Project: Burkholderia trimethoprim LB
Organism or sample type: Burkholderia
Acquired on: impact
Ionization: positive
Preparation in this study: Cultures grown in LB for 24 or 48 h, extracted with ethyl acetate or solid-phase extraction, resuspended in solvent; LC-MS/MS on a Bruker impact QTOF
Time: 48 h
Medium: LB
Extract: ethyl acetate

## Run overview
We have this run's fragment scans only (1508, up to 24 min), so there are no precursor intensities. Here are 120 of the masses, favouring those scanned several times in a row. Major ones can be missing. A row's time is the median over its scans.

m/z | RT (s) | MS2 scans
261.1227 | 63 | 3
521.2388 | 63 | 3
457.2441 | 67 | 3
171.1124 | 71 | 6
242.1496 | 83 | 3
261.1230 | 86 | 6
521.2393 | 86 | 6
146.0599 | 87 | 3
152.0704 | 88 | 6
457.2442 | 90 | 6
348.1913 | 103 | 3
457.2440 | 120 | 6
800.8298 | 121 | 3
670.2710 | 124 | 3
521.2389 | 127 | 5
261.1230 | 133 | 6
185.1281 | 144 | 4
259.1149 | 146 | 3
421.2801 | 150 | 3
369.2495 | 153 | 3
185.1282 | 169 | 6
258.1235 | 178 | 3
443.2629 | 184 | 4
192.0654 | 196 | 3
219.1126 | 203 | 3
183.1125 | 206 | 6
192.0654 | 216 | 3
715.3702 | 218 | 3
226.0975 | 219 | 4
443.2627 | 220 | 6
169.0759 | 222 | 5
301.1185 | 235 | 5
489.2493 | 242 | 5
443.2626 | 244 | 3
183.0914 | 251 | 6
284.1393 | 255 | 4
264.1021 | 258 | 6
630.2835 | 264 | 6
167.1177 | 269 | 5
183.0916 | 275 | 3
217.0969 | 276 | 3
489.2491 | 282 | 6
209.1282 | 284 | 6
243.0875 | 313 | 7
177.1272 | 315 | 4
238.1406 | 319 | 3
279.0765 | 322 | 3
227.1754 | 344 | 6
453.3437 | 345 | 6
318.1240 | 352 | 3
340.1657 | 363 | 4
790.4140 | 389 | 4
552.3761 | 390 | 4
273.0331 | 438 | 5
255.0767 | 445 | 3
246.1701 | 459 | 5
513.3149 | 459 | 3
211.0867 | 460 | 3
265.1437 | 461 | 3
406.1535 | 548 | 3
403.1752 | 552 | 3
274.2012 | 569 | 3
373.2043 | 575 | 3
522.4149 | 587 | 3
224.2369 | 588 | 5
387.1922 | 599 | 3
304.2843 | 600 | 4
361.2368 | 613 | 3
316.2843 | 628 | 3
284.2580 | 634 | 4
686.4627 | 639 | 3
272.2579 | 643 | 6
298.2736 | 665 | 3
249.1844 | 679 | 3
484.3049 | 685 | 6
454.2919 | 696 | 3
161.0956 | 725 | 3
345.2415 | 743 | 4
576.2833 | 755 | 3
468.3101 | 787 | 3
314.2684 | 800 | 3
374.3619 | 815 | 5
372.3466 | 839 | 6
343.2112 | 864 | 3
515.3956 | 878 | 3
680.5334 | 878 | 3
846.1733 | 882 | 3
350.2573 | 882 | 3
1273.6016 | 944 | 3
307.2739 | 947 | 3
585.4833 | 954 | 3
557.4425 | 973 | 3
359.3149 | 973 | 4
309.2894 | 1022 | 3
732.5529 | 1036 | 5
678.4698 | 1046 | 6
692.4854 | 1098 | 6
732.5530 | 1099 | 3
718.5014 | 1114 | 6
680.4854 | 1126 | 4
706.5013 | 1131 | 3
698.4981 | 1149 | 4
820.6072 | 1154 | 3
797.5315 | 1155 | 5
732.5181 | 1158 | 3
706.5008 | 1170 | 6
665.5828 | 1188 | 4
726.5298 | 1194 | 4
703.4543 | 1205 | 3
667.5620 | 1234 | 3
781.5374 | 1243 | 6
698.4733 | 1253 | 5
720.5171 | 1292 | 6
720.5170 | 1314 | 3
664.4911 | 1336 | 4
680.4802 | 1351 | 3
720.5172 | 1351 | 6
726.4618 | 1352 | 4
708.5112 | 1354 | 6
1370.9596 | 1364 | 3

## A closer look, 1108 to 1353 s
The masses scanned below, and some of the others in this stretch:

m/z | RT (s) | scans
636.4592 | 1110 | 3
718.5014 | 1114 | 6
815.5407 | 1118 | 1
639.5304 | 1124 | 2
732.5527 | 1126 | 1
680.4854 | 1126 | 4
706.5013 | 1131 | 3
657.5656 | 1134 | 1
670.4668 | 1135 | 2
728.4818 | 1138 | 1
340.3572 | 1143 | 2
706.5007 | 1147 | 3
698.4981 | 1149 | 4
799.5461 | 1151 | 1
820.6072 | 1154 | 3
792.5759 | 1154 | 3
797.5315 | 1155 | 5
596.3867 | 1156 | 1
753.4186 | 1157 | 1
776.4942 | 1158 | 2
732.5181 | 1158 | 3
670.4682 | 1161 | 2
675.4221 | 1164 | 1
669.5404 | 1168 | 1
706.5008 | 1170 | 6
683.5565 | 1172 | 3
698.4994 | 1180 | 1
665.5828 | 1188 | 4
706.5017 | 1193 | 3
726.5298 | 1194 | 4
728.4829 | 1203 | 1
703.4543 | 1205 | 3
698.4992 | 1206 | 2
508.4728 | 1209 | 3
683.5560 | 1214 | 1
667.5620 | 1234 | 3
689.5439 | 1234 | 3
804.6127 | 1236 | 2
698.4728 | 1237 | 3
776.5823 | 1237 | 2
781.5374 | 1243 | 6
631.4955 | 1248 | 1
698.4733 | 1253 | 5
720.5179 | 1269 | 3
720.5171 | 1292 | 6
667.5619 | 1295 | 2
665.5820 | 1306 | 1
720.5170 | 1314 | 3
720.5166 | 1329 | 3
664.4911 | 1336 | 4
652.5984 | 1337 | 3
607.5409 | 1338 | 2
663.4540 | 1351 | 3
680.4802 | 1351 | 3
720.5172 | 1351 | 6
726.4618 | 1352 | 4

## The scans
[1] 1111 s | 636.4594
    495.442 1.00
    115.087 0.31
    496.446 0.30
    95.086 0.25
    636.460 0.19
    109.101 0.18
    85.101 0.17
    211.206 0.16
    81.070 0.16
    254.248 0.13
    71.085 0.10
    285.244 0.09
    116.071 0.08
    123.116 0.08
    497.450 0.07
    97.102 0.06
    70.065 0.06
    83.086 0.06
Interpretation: Fragments are those of a phosphatidylethanolamine. Mass fits PE 28:0, C33H66NO8P, as [M+H]+. Only the total of carbons and double bonds is known.
Peak formulas, by exact mass:
  70.065 C4H8N+
  71.085 C5H11+
  81.070 C6H9+
  83.086 C6H11+
  85.101 C6H13+
  95.086 C7H11+
  97.102 C7H13+
  109.101 C8H13+
  116.071 C5H10NO2+
  123.116 C9H15+
  211.206 C14H27O+
  254.248 C16H32NO+
  495.442 C31H59O4+ loss of C2H8NO4P
  636.460 precursor

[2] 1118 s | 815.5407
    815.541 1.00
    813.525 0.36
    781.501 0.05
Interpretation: Best ion formula, uncertain: C42H81NaO11P+. This ion alone may not settle the call.

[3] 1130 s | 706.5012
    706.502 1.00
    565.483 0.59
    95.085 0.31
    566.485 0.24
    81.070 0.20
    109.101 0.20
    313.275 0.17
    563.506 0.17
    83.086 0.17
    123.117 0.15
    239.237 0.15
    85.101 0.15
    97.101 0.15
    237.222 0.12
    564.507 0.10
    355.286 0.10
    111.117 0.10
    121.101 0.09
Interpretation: Tentatively CCCCCCCCCCCCCCCC(=O)NCCOP(=O)(O)OCC(COC(=O)CCCCC)OC(=O)CCCCCCCCC or a related isomer (C37H72NO9P, [M+H]+). Estimated probability 0.52. Likely class: Glycerophospholipids.
Peak formulas, by exact mass:
  81.070 C6H9+
  83.086 C6H11+
  85.101 C6H13+
  95.085 C7H11+
  97.101 C7H13+
  109.101 C8H13+
  111.117 C8H15+
  121.101 C9H13+
  123.117 C9H15+
  237.222 C16H29O+
  239.237 C16H31O+
  313.275 C19H37O3+
  355.286 C24H37NO+•
  563.506 C36H67O4+ loss of CH6NO5P
  565.483 C35H65O5+ loss of C2H8NO4P
  706.502 precursor

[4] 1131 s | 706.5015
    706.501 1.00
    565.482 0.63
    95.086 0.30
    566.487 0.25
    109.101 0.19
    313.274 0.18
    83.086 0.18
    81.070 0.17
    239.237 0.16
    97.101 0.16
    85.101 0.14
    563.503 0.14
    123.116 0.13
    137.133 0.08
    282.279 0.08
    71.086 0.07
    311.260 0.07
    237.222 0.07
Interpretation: Tentatively CCCCCCCCCCCCCCCC(=O)NCCOP(=O)(O)OCC(COC(=O)CCCCC)OC(=O)CCCCCCCCC or a related isomer (C37H72NO9P, [M+H]+). Estimated probability 0.52. Likely class: Glycerophospholipids.
Peak formulas, by exact mass:
  71.086 C5H11+
  81.070 C6H9+
  83.086 C6H11+
  85.101 C6H13+
  95.086 C7H11+
  97.101 C7H13+
  109.101 C8H13+
  123.116 C9H15+
  137.133 C10H17+
  237.222 C16H29O+
  239.237 C16H31O+
  282.279 C18H36NO+
  311.260 C22H33N+•
  313.274 C19H37O3+
  563.503 C36H67O4+ loss of CH6NO5P
  565.482 C35H65O5+ loss of C2H8NO4P
  706.501 precursor

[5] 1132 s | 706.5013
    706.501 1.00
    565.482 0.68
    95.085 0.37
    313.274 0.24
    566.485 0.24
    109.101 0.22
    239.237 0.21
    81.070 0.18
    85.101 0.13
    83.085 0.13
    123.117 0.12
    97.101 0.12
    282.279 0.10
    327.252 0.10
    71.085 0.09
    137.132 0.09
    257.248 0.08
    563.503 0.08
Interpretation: Tentatively CCCCCCCCCCCCCCCC(=O)NCCOP(=O)(O)OCC(COC(=O)CCCCC)OC(=O)CCCCCCCCC or a related isomer (C37H72NO9P, [M+H]+). Estimated probability 0.52. Likely class: Glycerophospholipids.
Peak formulas, by exact mass:
  71.085 C5H11+
  81.070 C6H9+
  83.085 C6H11+
  85.101 C6H13+
  95.085 C7H11+
  97.101 C7H13+
  109.101 C8H13+
  123.117 C9H15+
  137.132 C10H17+
  239.237 C16H31O+
  257.248 C16H33O2+
  282.279 C18H36NO+
  313.274 C19H37O3+
  327.252 C19H35O4+
  563.503 C36H67O4+ loss of CH6NO5P
  565.482 C35H65O5+ loss of C2H8NO4P
  706.501 precursor

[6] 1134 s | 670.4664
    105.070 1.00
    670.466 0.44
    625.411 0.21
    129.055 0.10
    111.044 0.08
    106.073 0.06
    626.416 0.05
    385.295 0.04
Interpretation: Likely formula C40H60O7 ([M+NH4]+, ion C40H64NO7+). A better scan would help confirm this. Estimated probability 0.74.
Peak formulas, by exact mass:
  105.070 C8H9+
  111.044 C6H7O2+
  129.055 C6H9O3+
  385.295 C22H41O5+
  625.411 C38H57O7+ loss of C2H7N
  670.466 precursor

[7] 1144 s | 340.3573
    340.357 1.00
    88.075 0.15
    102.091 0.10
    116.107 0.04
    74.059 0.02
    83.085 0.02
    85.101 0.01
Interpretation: Tentatively Docosanamide, CCCCCCCCCCCCCCCCCCCCCC(N)=O or a related isomer (C22H45NO, [M+H]+). Estimated probability 0.69. Likely class: Fatty Acyls.
Peak formulas, by exact mass:
  74.059 C3H8NO+
  83.085 C6H11+
  85.101 C6H13+
  88.075 C4H10NO+
  102.091 C5H12NO+
  116.107 C6H14NO+
  340.357 precursor

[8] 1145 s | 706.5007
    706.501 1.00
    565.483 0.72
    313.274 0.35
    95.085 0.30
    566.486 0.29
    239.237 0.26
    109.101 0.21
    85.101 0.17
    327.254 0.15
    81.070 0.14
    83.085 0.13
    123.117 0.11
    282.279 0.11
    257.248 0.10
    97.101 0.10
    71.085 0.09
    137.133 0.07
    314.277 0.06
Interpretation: Tentatively CCCCCCCCCCCCCCCC(=O)NCCOP(=O)(O)OCC(COC(=O)CCCCC)OC(=O)CCCCCCCCC or a related isomer (C37H72NO9P, [M+H]+). Estimated probability 0.52. Likely class: Glycerophospholipids.
Peak formulas, by exact mass:
  71.085 C5H11+
  81.070 C6H9+
  83.085 C6H11+
  85.101 C6H13+
  95.085 C7H11+
  97.101 C7H13+
  109.101 C8H13+
  123.117 C9H15+
  137.133 C10H17+
  239.237 C16H31O+
  257.248 C16H33O2+
  282.279 C18H36NO+
  313.274 C19H37O3+
  327.254 C19H35O4+
  565.483 C35H65O5+ loss of C2H8NO4P
  706.501 precursor

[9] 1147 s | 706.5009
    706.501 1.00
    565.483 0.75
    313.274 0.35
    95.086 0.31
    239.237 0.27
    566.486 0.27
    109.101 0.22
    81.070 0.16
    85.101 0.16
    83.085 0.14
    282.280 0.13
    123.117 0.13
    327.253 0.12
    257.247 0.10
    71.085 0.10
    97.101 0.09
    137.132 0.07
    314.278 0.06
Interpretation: Tentatively CCCCCCCCCCCCCCCC(=O)NCCOP(=O)(O)OCC(COC(=O)CCCCC)OC(=O)CCCCCCCCC or a related isomer (C37H72NO9P, [M+H]+). Estimated probability 0.52. Likely class: Glycerophospholipids.
Peak formulas, by exact mass:
  71.085 C5H11+
  81.070 C6H9+
  83.085 C6H11+
  85.101 C6H13+
  95.086 C7H11+
  97.101 C7H13+
  109.101 C8H13+
  123.117 C9H15+
  137.132 C10H17+
  239.237 C16H31O+
  257.247 C16H33O2+
  282.280 C18H36NO+
  313.274 C19H37O3+
  327.253 C19H35O4+
  565.483 C35H65O5+ loss of C2H8NO4P
  706.501 precursor

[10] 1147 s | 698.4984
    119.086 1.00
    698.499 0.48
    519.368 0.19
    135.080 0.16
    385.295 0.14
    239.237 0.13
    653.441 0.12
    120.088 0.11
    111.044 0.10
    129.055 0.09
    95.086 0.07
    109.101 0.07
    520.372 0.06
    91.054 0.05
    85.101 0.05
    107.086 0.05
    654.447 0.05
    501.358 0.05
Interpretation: Losses from the precursor: C2H7N to 653.441. Tentative formulas, best first: C42H68NO7+, score 0.69. The first would be C42H67NO7 as [M+H]+. If C42H68NO7+: fragments: 653.441 C40H61O7+, 519.368 C31H51O6+, 501.358 C31H49O5+, 385.295 C22H41O5+, 239.237 C16H31O+, 135.080 C9H11O+, 129.055 C6H9O3+, 119.086 C9H11+, 111.044 C6H7O2+, 109.101 C8H13+, 107.086 C8H11+, 95.086 C7H11+, 91.054 C7H7+, 85.101 C6H13+. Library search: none.

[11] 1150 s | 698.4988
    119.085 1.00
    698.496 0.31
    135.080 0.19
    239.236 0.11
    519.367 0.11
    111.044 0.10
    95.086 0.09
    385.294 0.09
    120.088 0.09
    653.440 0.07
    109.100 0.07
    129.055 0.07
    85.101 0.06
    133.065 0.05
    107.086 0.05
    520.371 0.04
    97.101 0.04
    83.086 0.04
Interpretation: Tentative formulas, best first: C42H68NO7+, score 0.71. The first would be C42H67NO7 as [M+H]+. If C42H68NO7+: assigned product ions: 653.440 C40H61O7+, 519.367 C31H51O6+, 385.294 C22H41O5+, 239.236 C16H31O+, 135.080 C9H11O+, 133.065 C9H9O+, 129.055 C6H9O3+, 119.085 C9H11+, 111.044 C6H7O2+, 109.100 C8H13+, 107.086 C8H11+, 95.086 C7H11+, 85.101 C6H13+. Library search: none.

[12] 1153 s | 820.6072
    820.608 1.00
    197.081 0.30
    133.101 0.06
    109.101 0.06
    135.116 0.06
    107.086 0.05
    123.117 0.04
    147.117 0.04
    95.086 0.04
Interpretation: Small ions: 147.117 C11H15+, 135.116 C10H15+, 133.101 C10H13+, 123.117 C9H15+, 109.101 C8H13+, 107.086 C8H11+, 95.086 C7H11+. No formula scored well. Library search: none.

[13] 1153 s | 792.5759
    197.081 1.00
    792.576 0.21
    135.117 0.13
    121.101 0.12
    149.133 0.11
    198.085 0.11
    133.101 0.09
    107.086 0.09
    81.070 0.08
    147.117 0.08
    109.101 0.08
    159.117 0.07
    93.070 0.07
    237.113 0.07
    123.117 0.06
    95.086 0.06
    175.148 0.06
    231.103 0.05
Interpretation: Best ion formula, uncertain: C42H83NO10P+.
Peak formulas, by exact mass:
  81.070 C6H9+
  93.070 C7H9+
  95.086 C7H11+
  107.086 C8H11+
  109.101 C8H13+
  121.101 C9H13+
  123.117 C9H15+
  133.101 C10H13+
  135.117 C10H15+
  147.117 C11H15+
  149.133 C11H17+
  159.117 C12H15+
  175.148 C13H19+
  197.081 C10H13O4+
  231.103 C14H15O3+
  237.113 C13H17O4+
  792.576 precursor

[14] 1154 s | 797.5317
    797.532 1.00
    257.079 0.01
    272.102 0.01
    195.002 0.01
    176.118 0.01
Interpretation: Best ion formula, uncertain: C42H79NaO10P+.
Peak formulas, by exact mass:
  195.002 C3H9NaO6P+
  797.532 precursor

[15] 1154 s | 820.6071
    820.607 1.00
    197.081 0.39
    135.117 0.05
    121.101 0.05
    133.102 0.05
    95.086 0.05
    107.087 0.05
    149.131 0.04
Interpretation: Small ions: 135.117 C10H15+, 133.102 C10H13+, 121.101 C9H13+, 95.086 C7H11+. No formula scored well. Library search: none.

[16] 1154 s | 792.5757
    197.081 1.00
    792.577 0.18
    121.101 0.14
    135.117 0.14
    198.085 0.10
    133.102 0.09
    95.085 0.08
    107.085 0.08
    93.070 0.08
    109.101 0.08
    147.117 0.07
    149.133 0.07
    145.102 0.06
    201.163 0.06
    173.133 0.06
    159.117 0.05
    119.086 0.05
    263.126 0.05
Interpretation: Best ion formula, uncertain: C42H83NO10P+.
Peak formulas, by exact mass:
  93.070 C7H9+
  95.085 C7H11+
  107.085 C8H11+
  109.101 C8H13+
  119.086 C9H11+
  121.101 C9H13+
  133.102 C10H13+
  135.117 C10H15+
  145.102 C11H13+
  147.117 C11H15+
  149.133 C11H17+
  159.117 C12H15+
  173.133 C13H17+
  197.081 C10H13O4+
  201.163 C15H21+
  263.126 C15H19O4+
  792.577 precursor

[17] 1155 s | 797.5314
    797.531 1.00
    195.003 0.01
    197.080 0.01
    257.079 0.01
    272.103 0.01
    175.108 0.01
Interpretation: Best ion formula, uncertain: C42H79NaO10P+.
Peak formulas, by exact mass:
  175.108 C10H16NaO+
  195.003 C3H9NaO6P+
  197.080 C10H13O4+
  797.531 precursor

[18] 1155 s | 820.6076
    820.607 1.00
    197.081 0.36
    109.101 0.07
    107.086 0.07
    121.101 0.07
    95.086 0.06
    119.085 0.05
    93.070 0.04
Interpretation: Small ions: 121.101 C9H13+, 119.085 C9H11+, 109.101 C8H13+, 107.086 C8H11+, 95.086 C7H11+, 93.070 C7H9+. No formula scored well. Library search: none.

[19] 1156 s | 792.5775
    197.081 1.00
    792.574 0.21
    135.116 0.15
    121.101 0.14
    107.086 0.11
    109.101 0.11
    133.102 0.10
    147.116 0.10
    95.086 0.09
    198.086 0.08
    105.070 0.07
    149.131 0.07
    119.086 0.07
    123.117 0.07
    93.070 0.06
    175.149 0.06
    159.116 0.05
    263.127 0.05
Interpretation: Best ion formula, uncertain: C42H83NO10P+.
Peak formulas, by exact mass:
  93.070 C7H9+
  95.086 C7H11+
  105.070 C8H9+
  107.086 C8H11+
  109.101 C8H13+
  119.086 C9H11+
  121.101 C9H13+
  123.117 C9H15+
  133.102 C10H13+
  135.116 C10H15+
  147.116 C11H15+
  149.131 C11H17+
  159.116 C12H15+
  175.149 C13H19+
  197.081 C10H13O4+
  263.127 C15H19O4+
  792.574 precursor

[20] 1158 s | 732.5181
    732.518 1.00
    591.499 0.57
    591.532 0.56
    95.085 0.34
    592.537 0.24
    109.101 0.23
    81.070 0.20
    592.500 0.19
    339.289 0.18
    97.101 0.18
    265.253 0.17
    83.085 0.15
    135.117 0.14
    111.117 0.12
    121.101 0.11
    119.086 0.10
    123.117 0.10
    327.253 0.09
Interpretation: Composition C39H75NO9P+; not identified further. Estimated probability 0.93. Likely class: Glycerophospholipids.
Peak formulas, by exact mass:
  81.070 C6H9+
  83.085 C6H11+
  95.085 C7H11+
  97.101 C7H13+
  109.101 C8H13+
  111.117 C8H15+
  119.086 C9H11+
  121.101 C9H13+
  123.117 C9H15+
  135.117 C10H15+
  265.253 C18H33O+
  327.253 C19H35O4+
  339.289 C21H39O3+
  591.499 C37H67O5+ loss of C2H8NO4P
  591.532 C38H71O4+ loss of CH4NO5P
  732.518 precursor

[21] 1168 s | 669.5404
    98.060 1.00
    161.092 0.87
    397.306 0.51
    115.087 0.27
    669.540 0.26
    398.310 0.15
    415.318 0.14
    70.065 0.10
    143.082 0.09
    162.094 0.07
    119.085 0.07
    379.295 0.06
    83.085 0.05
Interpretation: Tentative formulas, best first: C38H73N2O7+, score 0.65. If C38H73N2O7+: fragments: 415.318 C22H43N2O5+, 397.306 C22H41N2O4+, 379.295 C22H39N2O3+, 161.092 C6H13N2O3+, 143.082 C6H11N2O2+, 119.085 C9H11+, 115.087 C5H11N2O+, 98.060 C5H8NO+, 83.085 C6H11+, 70.065 C4H8N+. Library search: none.

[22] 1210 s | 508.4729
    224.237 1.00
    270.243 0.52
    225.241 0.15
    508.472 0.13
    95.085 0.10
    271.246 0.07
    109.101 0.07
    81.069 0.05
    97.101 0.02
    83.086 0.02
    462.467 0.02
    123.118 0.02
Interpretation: Best ion formula, uncertain: C32H62NO3+. Estimated probability 0.50.
Peak formulas, by exact mass:
  81.069 C6H9+
  95.085 C7H11+
  109.101 C8H13+
  224.237 C15H30N+
  270.243 C16H32NO2+
  508.472 precursor
Ranked candidates for C32H63NO4 [M+H-H2O]+:
  16% CCCCCCCCCCCCCCCC(=O)NC(C(=O)O)C(O)CCCCCCCCCCCCC (in silico)
  84% other

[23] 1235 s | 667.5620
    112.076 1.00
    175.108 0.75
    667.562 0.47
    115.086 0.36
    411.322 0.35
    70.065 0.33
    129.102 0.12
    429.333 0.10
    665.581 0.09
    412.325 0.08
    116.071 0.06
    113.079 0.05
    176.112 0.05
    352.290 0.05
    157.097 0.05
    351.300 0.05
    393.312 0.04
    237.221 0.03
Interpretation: Likely formula C39H74N2O6 ([M+H]+, ion C39H75N2O6+). Estimated probability 0.99. Likely class: Carboxylic acids and derivatives.
Peak formulas, by exact mass:
  70.065 C4H8N+
  112.076 C6H10NO+
  115.086 C5H11N2O+
  116.071 C5H10NO2+
  129.102 C6H13N2O+
  157.097 C7H13N2O2+
  175.108 C7H15N2O3+
  351.300 C21H39N2O2+
  393.312 C23H41N2O3+
  411.322 C23H43N2O4+
  429.333 C23H45N2O5+
  667.562 precursor

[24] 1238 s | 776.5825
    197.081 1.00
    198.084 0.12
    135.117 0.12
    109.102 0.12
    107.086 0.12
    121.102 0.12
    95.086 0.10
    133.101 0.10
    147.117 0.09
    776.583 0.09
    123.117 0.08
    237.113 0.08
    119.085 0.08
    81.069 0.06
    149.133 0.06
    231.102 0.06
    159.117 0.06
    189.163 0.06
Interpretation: Small ions: 159.117 C12H15+, 149.133 C11H17+, 147.117 C11H15+, 135.117 C10H15+, 133.101 C10H13+, 123.117 C9H15+, 121.102 C9H13+, 119.085 C9H11+, 109.102 C8H13+, 107.086 C8H11+, 95.086 C7H11+, 81.069 C6H9+. No formula scored well. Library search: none.

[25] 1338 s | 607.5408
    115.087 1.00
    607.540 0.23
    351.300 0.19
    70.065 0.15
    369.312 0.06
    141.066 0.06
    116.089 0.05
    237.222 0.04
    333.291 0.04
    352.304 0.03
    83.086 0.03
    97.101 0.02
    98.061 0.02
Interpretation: Best ion formula, uncertain: C37H71N2O4+. This ion alone may not settle the call. Estimated probability 0.67.
Peak formulas, by exact mass:
  70.065 C4H8N+
  115.087 C5H11N2O+
  141.066 C6H9N2O2+
  351.300 C21H39N2O2+
  369.312 C21H41N2O3+
  607.540 precursor

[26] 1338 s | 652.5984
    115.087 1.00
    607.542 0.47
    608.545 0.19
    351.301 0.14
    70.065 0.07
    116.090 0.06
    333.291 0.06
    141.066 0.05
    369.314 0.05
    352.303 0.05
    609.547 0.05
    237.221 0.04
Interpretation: Losses from the precursor: C2H7N to 607.542. Small ions: 115.087 C5H11N2O+, 70.065 C4H8N+. Tentative formulas, best first: C39H78N3O4+, score 0.11. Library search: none.

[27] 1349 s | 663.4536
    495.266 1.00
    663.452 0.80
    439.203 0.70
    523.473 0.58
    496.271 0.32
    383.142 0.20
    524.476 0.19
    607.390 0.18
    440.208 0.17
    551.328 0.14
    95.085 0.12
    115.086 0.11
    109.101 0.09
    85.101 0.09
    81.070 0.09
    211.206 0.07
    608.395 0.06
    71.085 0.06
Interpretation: Composition C42H64O4P+; not identified further. Estimated probability 0.94. Likely class: Organic phosphoric acids and derivatives.
Peak formulas, by exact mass:
  71.085 C5H11+
  81.070 C6H9+
  85.101 C6H13+
  95.085 C7H11+
  109.101 C8H13+
  211.206 C14H27O+
  383.142 C22H24O4P+
  439.203 C26H32O4P+
  495.266 C30H40O4P+ loss of C12H24
  551.328 C34H48O4P+ loss of C8H16
  607.390 C38H56O4P+ loss of C4H8
  663.452 precursor

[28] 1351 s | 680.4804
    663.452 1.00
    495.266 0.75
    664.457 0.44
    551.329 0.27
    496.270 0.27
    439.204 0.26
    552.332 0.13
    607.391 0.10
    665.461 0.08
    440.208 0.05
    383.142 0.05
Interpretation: [M+NH4]+ of C42H63O4P, probably Tris(2,4-di-tert-butylphenyl)phosphate, CC(C)(C)c1ccc(OP(=O)(Oc2ccc(C(C)(C)C)cc2C(C)(C)C)Oc2ccc(C(C)(C)C)cc2C(C)(C)C)c(C(C)(C)C)c1. Estimated probability 0.78. Likely class: Organic phosphoric acids and derivatives.
Peak formulas, by exact mass:
  383.142 C22H24O4P+
  439.204 C26H32O4P+
  495.266 C30H40O4P+ loss of C12H27N
  551.329 C34H48O4P+ loss of C8H19N
  607.391 C38H56O4P+ loss of C4H11N
  663.452 C42H64O4P+ loss of NH3
Ranked candidates for C42H63O4P [M+NH4]+:
  78% Tris(2,4-di-tert-butylphenyl)phosphate, CC(C)(C)c1ccc(OP(=O)(Oc2ccc(C(C)(C)C)cc2C(C)(C)C)Oc2ccc(C(C)(C)C)cc2C(C)(C)C)c(C(C)(C)C)c1
  22% other

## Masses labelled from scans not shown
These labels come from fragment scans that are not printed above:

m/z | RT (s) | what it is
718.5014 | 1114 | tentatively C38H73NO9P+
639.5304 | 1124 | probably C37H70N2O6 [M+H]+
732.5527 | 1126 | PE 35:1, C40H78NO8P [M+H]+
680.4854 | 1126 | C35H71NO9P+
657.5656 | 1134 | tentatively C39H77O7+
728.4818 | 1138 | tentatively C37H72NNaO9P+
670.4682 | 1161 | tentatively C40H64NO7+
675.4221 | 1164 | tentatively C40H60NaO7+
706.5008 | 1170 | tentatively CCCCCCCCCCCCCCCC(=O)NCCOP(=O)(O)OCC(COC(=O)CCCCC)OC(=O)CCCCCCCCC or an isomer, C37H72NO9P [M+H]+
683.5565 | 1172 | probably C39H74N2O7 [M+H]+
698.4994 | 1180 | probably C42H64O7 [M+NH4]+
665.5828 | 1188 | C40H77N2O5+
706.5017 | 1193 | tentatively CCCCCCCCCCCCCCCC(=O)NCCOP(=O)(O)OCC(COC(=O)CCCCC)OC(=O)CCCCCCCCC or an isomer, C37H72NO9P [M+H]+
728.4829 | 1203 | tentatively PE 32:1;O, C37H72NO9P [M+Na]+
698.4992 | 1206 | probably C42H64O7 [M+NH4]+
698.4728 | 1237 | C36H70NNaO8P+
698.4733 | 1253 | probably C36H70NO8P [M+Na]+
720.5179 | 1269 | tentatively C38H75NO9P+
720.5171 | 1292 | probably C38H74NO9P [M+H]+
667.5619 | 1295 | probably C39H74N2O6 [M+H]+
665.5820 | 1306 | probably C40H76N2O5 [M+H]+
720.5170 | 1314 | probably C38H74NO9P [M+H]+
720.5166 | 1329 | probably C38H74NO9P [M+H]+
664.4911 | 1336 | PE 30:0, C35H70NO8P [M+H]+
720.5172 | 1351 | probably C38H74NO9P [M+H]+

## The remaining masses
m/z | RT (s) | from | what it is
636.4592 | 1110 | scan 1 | PE 28:0, C33H66NO8P [M+H]+
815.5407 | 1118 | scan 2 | tentatively C42H81NaO11P+
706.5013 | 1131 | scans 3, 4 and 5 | tentatively CCCCCCCCCCCCCCCC(=O)NCCOP(=O)(O)OCC(COC(=O)CCCCC)OC(=O)CCCCCCCCC or an isomer, C37H72NO9P [M+H]+
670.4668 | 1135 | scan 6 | probably C40H60O7 [M+NH4]+
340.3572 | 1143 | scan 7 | tentatively Docosanamide or an isomer, C22H45NO [M+H]+, usually a lab contaminant
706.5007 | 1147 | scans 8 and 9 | tentatively CCCCCCCCCCCCCCCC(=O)NCCOP(=O)(O)OCC(COC(=O)CCCCC)OC(=O)CCCCCCCCC or an isomer, C37H72NO9P [M+H]+
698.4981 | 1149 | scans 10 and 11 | unknown
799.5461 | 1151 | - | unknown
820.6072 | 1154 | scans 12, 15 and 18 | unknown
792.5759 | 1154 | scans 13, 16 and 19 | tentatively C42H83NO10P+
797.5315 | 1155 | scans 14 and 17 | tentatively C42H79NaO10P+
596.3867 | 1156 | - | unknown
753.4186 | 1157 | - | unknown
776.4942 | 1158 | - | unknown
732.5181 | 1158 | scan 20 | C39H75NO9P+
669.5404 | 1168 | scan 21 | unknown
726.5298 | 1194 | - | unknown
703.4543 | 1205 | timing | probably [M+Na]+ of the molecule that gives 698.4992 (C42H64O7)
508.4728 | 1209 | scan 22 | tentatively C32H62NO3+
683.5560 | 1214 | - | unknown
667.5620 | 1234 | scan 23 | probably C39H74N2O6 [M+H]+
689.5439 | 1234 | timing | probably [M+Na]+ of the molecule that gives 667.5620 (C39H74N2O6)
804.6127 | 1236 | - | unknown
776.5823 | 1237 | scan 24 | unknown
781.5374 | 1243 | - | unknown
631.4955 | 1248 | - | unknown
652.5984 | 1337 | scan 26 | unknown
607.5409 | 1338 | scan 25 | tentatively C37H71N2O4+
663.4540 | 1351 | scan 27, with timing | probably [M+H]+ of the molecule that gives 680.4802 (likely Tris(2,4-di-tert-butylphenyl)phosphate), usually a lab contaminant
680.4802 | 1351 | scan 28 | likely Tris(2,4-di-tert-butylphenyl)phosphate, C42H63O4P [M+NH4]+, usually a lab contaminant
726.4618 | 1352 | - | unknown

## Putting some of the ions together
- At 1206 s, 2 masses probably come from one molecule, C42H64O7: 698.4992 [M+NH4]+ and 703.4543 [M+Na]+.
- At 1234 s, 2 masses probably come from one molecule, C39H74N2O6: 667.5620 [M+H]+ and 689.5439 [M+Na]+.
- At 1351 s, 2 masses probably come from one molecule, likely Tris(2,4-di-tert-butylphenyl)phosphate (C42H63O4P), usually a lab contaminant: 680.4802 [M+NH4]+ and 663.4540 [M+H]+.